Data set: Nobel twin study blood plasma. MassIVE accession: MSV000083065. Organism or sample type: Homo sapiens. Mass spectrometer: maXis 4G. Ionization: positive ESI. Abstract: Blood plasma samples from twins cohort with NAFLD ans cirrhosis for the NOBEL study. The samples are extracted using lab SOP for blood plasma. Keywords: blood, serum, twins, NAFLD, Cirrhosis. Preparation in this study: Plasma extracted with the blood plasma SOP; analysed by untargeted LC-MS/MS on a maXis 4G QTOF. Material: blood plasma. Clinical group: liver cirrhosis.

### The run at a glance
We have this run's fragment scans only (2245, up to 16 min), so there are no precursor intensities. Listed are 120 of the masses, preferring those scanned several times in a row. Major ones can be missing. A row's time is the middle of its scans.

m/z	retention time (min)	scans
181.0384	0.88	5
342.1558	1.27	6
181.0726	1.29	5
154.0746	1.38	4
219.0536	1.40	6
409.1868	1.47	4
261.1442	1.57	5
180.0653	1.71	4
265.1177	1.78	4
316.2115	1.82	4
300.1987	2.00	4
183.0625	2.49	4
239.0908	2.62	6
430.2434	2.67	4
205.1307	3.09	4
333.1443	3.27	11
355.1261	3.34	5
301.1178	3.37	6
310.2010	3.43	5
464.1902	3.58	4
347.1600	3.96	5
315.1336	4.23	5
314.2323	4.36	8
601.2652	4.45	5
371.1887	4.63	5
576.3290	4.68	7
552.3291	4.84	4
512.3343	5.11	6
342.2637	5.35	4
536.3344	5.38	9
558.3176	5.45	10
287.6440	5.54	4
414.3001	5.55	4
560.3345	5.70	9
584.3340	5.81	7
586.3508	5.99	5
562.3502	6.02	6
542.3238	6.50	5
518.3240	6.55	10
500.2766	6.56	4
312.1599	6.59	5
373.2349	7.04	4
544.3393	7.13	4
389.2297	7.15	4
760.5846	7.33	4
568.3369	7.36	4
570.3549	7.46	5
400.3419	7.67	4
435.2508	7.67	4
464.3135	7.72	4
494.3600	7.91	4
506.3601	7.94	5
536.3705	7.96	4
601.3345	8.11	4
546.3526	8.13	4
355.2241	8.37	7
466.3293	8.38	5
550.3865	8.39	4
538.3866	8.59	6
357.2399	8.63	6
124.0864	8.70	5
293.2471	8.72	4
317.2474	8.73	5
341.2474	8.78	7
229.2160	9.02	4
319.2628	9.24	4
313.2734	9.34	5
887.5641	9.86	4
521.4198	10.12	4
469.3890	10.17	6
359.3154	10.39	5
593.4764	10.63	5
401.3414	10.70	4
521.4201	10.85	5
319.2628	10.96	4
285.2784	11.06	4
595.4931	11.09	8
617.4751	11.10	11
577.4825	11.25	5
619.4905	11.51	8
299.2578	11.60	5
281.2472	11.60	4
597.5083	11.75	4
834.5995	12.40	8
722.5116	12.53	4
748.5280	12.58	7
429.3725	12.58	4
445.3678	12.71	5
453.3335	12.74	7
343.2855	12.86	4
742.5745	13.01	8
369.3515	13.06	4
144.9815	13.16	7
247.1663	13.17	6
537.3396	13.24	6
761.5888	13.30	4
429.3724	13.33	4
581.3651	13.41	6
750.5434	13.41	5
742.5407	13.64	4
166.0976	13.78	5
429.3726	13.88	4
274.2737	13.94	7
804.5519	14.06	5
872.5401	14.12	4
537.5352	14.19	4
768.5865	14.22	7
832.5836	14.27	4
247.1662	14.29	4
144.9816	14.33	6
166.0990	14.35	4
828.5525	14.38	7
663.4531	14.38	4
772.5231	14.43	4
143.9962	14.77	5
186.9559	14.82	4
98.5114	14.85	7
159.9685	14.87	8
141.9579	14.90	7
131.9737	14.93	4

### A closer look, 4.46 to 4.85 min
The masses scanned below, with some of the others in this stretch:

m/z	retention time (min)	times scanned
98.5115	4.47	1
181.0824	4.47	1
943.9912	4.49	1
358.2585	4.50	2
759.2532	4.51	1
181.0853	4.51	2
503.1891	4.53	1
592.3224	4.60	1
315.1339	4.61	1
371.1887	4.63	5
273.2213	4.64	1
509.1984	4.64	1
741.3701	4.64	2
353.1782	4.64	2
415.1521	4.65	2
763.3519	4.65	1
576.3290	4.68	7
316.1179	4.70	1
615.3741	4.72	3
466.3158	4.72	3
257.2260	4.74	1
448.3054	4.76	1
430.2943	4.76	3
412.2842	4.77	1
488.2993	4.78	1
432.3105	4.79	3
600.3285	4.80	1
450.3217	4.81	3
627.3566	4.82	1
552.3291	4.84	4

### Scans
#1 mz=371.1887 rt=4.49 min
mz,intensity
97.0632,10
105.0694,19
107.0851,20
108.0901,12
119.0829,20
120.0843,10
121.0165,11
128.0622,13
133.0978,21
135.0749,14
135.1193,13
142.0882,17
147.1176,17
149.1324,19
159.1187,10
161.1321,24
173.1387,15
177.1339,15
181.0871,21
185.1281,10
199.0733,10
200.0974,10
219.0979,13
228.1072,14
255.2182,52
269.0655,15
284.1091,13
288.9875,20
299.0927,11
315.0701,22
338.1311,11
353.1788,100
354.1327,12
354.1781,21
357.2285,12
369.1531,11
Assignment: Ion formula C19H31O5S+; adduct and structure open. This scan alone may not settle the call. Some main peaks are unassigned, so the spectrum may be mixed.

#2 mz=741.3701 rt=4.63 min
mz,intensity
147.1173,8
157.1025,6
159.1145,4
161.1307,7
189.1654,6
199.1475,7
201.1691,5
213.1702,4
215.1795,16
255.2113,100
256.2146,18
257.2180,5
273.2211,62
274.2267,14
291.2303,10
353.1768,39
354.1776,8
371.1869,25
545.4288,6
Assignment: Ion formula C38H61O10S2+; adduct and structure open. This ion alone may not settle the call.

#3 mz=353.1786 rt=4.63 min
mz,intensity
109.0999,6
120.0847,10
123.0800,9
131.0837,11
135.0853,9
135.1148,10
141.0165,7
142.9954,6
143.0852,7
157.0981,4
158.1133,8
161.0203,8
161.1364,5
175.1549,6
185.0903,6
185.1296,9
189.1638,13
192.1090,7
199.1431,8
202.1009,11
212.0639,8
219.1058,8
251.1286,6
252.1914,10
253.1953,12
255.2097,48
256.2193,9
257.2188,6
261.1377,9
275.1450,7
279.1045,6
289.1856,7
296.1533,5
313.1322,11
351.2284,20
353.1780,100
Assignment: Best ion formula, uncertain: C19H29O4S+. This ion alone may not settle the call.

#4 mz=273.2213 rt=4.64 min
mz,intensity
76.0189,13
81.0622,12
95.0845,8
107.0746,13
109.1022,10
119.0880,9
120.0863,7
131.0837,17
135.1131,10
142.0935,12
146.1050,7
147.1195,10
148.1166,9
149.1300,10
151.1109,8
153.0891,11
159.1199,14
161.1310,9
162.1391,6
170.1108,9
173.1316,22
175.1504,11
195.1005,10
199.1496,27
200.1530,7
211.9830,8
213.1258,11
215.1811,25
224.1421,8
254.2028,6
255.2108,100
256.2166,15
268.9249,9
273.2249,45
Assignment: Ion formula C19H29O+; adduct and structure open.

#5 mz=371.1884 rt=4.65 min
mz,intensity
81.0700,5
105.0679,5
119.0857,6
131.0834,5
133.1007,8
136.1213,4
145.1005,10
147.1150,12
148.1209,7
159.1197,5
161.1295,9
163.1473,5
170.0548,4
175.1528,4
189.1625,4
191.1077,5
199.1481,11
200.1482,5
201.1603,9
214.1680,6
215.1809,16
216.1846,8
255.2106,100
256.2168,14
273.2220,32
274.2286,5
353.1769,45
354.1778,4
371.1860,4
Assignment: Ion formula C19H31O5S+; adduct and structure open. This scan alone may not settle the call. Some main peaks are unassigned, so the spectrum may be mixed.

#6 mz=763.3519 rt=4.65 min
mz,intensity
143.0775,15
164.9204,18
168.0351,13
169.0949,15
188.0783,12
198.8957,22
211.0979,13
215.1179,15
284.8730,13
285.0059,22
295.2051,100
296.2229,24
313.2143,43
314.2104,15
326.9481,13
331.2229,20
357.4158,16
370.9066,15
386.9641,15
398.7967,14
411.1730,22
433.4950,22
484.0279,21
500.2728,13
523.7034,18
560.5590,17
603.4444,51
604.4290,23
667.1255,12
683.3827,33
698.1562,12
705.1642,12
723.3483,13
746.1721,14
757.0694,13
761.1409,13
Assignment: Best ion formula, uncertain: C38H60NaO10S2+. This ion alone may not settle the call. Some main peaks are unassigned, so the spectrum may be mixed.

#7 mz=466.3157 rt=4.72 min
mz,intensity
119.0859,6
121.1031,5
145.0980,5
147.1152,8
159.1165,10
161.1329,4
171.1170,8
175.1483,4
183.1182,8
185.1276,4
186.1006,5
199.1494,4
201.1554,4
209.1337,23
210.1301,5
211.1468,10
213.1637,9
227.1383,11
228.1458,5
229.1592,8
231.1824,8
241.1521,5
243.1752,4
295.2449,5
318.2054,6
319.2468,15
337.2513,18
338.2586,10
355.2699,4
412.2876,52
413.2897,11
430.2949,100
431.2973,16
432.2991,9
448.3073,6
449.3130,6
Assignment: Likely glycocholic acid, CC(CCC(=O)NCC(=O)O)C1CCC2C3C(O)CC4CC(O)CCC4(C)C3CC(O)C12C (C26H43NO6, [M+H]+). (p = 0.87). Likely class: Steroids and steroid derivatives.
Peaks: m/z 119.0859 C9H11+; m/z 159.1165 C12H15+; m/z 171.1170 C13H15+; m/z 175.1483 C13H19+; m/z 211.1468 C16H19+; m/z 213.1637 C16H21+; m/z 318.2054 C19H28NO3+; m/z 319.2468 C17H35O5+; m/z 337.2513 C24H33O+; m/z 430.2949 C26H40NO4+
Structure candidates for C26H43NO6 [M+H]+, most likely first: 0.87 glycocholic acid, CC(CCC(=O)NCC(=O)O)C1CCC2C3C(O)CC4CC(O)CCC4(C)C3CC(O)C12C; 0.13 other

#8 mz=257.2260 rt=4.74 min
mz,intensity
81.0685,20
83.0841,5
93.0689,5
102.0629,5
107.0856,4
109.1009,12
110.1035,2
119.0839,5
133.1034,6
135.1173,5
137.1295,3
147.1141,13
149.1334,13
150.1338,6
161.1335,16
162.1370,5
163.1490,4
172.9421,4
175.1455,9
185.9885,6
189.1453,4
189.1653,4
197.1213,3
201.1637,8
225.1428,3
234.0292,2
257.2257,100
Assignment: Best ion formula, uncertain: C19H29+. This scan alone may not settle the call.

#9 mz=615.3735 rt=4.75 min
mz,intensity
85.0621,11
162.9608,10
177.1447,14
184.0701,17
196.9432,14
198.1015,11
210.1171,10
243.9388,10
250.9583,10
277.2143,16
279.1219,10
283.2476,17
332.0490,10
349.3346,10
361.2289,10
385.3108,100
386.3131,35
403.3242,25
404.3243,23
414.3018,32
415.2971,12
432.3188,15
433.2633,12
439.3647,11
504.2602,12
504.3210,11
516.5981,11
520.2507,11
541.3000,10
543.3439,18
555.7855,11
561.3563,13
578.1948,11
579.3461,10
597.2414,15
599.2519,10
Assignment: Ion formula C32H55O11+; adduct and structure open. This scan alone may not settle the call. Some main peaks are unassigned, so the spectrum may be mixed.

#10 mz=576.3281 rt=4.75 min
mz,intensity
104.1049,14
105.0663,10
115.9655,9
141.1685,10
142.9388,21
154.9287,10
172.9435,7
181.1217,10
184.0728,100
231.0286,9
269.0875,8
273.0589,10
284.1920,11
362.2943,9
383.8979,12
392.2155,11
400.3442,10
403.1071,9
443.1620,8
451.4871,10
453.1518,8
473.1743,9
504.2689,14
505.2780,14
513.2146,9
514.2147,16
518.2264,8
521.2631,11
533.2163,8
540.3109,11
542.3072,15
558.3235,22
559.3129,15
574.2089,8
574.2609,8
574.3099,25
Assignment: Best ion formula, uncertain: C28H51NO9P+.

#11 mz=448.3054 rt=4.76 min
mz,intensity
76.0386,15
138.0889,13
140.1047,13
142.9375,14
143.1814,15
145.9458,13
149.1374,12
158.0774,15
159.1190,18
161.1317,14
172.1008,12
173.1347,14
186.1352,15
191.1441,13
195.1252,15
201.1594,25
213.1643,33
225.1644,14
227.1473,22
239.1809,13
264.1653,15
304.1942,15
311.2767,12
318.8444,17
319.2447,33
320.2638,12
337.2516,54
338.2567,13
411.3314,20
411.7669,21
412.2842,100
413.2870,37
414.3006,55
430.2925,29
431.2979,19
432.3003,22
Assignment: Comes out with scan 7, and the two masses fit one molecule, C26H43NO6, as [M+H]+ there and [M+H-H2O]+ here. That would make the ion C26H42NO5+.

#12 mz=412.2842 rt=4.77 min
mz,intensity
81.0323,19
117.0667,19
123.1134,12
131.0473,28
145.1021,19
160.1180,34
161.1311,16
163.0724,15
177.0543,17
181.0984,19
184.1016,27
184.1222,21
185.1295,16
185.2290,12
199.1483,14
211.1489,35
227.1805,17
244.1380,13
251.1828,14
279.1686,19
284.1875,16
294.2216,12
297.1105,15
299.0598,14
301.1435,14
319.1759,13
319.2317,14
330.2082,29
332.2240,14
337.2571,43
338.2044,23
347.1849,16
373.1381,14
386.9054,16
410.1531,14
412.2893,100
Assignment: Fragments with one fitting formula: 161.1311 C12H17+.

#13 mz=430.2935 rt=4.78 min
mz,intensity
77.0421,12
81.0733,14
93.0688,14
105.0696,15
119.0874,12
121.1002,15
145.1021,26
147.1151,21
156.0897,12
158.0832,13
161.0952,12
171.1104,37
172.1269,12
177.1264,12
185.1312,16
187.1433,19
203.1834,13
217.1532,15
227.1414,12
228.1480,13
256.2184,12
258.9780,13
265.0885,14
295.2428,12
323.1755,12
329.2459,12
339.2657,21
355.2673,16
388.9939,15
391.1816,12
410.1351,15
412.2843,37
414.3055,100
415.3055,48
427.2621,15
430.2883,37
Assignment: Best ion formula, uncertain: C26H40NO4+. This scan alone may not settle the call. Some main peaks are unassigned, so the spectrum may be mixed.

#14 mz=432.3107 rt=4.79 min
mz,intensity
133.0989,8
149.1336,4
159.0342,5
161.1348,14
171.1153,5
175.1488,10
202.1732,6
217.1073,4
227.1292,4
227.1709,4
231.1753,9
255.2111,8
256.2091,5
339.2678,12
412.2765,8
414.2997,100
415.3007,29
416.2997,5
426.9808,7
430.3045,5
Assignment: Ion formula C26H42NO4+; adduct and structure open. (p = 1.00).
Peaks: m/z 171.1153 C13H15+; m/z 339.2678 C24H35O+; m/z 414.2997 C26H40NO3+

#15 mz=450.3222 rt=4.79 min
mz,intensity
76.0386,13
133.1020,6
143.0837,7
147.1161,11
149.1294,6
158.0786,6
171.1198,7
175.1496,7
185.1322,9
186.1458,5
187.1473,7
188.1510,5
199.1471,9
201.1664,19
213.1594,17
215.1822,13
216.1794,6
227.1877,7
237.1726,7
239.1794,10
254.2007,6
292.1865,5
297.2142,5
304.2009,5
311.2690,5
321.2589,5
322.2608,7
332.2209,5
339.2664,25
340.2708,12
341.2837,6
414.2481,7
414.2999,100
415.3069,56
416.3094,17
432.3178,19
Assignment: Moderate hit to Glycoursodeoxycholic acid, CC(CCC(=O)NCC(=O)O)C1CCC2C3C(O)CC4CC(O)CCC4(C)C3CCC12C; C26H43NO5 as [M+H]+. The formula is firmer than the structure. Compound class: Lipids and lipid-like molecules > Steroids and steroid derivatives.
Peaks: m/z 147.1161 C11H15+; m/z 185.1322 C14H17+; m/z 187.1473 C14H19+; m/z 199.1471 C15H19+; m/z 239.1794 C18H23+; m/z 339.2664 C24H35O+; m/z 414.2999 C26H40NO3+; m/z 415.3069 C26H41NO3+•

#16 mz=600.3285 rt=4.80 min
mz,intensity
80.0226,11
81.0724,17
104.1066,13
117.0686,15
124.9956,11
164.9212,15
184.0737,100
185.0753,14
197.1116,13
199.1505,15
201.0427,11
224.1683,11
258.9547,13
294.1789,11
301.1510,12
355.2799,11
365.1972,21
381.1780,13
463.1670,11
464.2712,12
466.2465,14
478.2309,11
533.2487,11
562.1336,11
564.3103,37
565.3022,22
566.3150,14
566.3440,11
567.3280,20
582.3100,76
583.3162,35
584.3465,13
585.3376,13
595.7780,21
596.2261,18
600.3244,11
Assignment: Best ion formula, uncertain: C30H51NO9P+.

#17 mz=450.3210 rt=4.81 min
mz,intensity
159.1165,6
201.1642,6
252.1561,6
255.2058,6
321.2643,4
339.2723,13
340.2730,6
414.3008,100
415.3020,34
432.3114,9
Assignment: Ion formula C26H44NO5+; adduct and structure open. This scan alone may not settle the call.

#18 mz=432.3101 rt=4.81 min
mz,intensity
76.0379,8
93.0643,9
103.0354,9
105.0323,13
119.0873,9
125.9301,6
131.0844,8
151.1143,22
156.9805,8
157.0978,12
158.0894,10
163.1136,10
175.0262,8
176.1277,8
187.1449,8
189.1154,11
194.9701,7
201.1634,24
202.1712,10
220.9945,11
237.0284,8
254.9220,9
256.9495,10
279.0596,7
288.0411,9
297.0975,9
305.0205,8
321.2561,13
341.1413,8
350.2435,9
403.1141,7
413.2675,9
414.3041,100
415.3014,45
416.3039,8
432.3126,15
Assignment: Comes out with scan 15, and together they fit one molecule, C26H43NO5, as [M+H]+ there and [M+H-H2O]+ here. So this ion is probably C26H42NO4+.

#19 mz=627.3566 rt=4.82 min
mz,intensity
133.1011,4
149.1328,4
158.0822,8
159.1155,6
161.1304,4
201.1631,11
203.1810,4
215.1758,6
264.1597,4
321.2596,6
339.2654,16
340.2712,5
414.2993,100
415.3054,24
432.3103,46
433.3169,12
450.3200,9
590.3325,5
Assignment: Ion C32H52NO11+, likely [M+H]+ of C32H51NO11; structure open. (p = 0.85) Likely class: Steroids and steroid derivatives. The selected precursor is its M+1 isotope peak.

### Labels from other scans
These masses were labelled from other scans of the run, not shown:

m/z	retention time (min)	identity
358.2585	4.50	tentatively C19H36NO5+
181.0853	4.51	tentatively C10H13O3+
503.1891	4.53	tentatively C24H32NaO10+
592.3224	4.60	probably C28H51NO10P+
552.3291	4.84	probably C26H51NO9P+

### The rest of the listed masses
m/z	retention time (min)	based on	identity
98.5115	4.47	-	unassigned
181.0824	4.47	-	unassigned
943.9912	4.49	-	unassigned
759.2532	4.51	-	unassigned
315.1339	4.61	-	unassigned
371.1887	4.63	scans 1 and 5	probably C19H31O5S+ (the spectrum may be mixed)
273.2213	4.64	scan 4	probably C19H29O+
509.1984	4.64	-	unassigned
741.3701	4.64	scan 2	probably C38H61O10S2+
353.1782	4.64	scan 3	tentatively C19H29O4S+
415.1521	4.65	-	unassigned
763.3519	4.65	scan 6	tentatively C38H60NaO10S2+ (the spectrum may be mixed)
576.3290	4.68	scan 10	tentatively C28H51NO9P+
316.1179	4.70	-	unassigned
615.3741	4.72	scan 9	probably C32H55O11+ (the spectrum may be mixed)
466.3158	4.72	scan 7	likely glycocholic acid, C26H43NO6 [M+H]+
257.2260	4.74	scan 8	tentatively C19H29+
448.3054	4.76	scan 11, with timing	probably [M+H-H2O]+ of the molecule that gives 466.3158 (likely glycocholic acid)
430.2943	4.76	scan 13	tentatively C26H40NO4+ (the spectrum may be mixed)
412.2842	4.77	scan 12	unassigned
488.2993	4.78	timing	probably [M+Na]+ of the molecule that gives 466.3158 (likely glycocholic acid)
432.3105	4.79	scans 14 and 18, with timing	probably [M+H-H2O]+ of the molecule that gives 450.3217 (tentatively Glycoursodeoxycholic acid or an isomer)
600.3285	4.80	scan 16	tentatively C30H51NO9P+
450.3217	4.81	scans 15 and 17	tentatively Glycoursodeoxycholic acid or an isomer, C26H43NO5 [M+H]+
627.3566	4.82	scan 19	perhaps an isotope peak of C32H52NO11+

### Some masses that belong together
- At 4.72 min, 3 masses probably come from one molecule, likely glycocholic acid (C26H43NO6): 466.3158 [M+H]+, 488.2993 [M+Na]+ and 448.3054 [M+H-H2O]+.
- At 4.81 min, 2 masses probably come from one molecule, tentatively Glycoursodeoxycholic acid or an isomer (C26H43NO5): 450.3217 [M+H]+ and 432.3105 [M+H-H2O]+.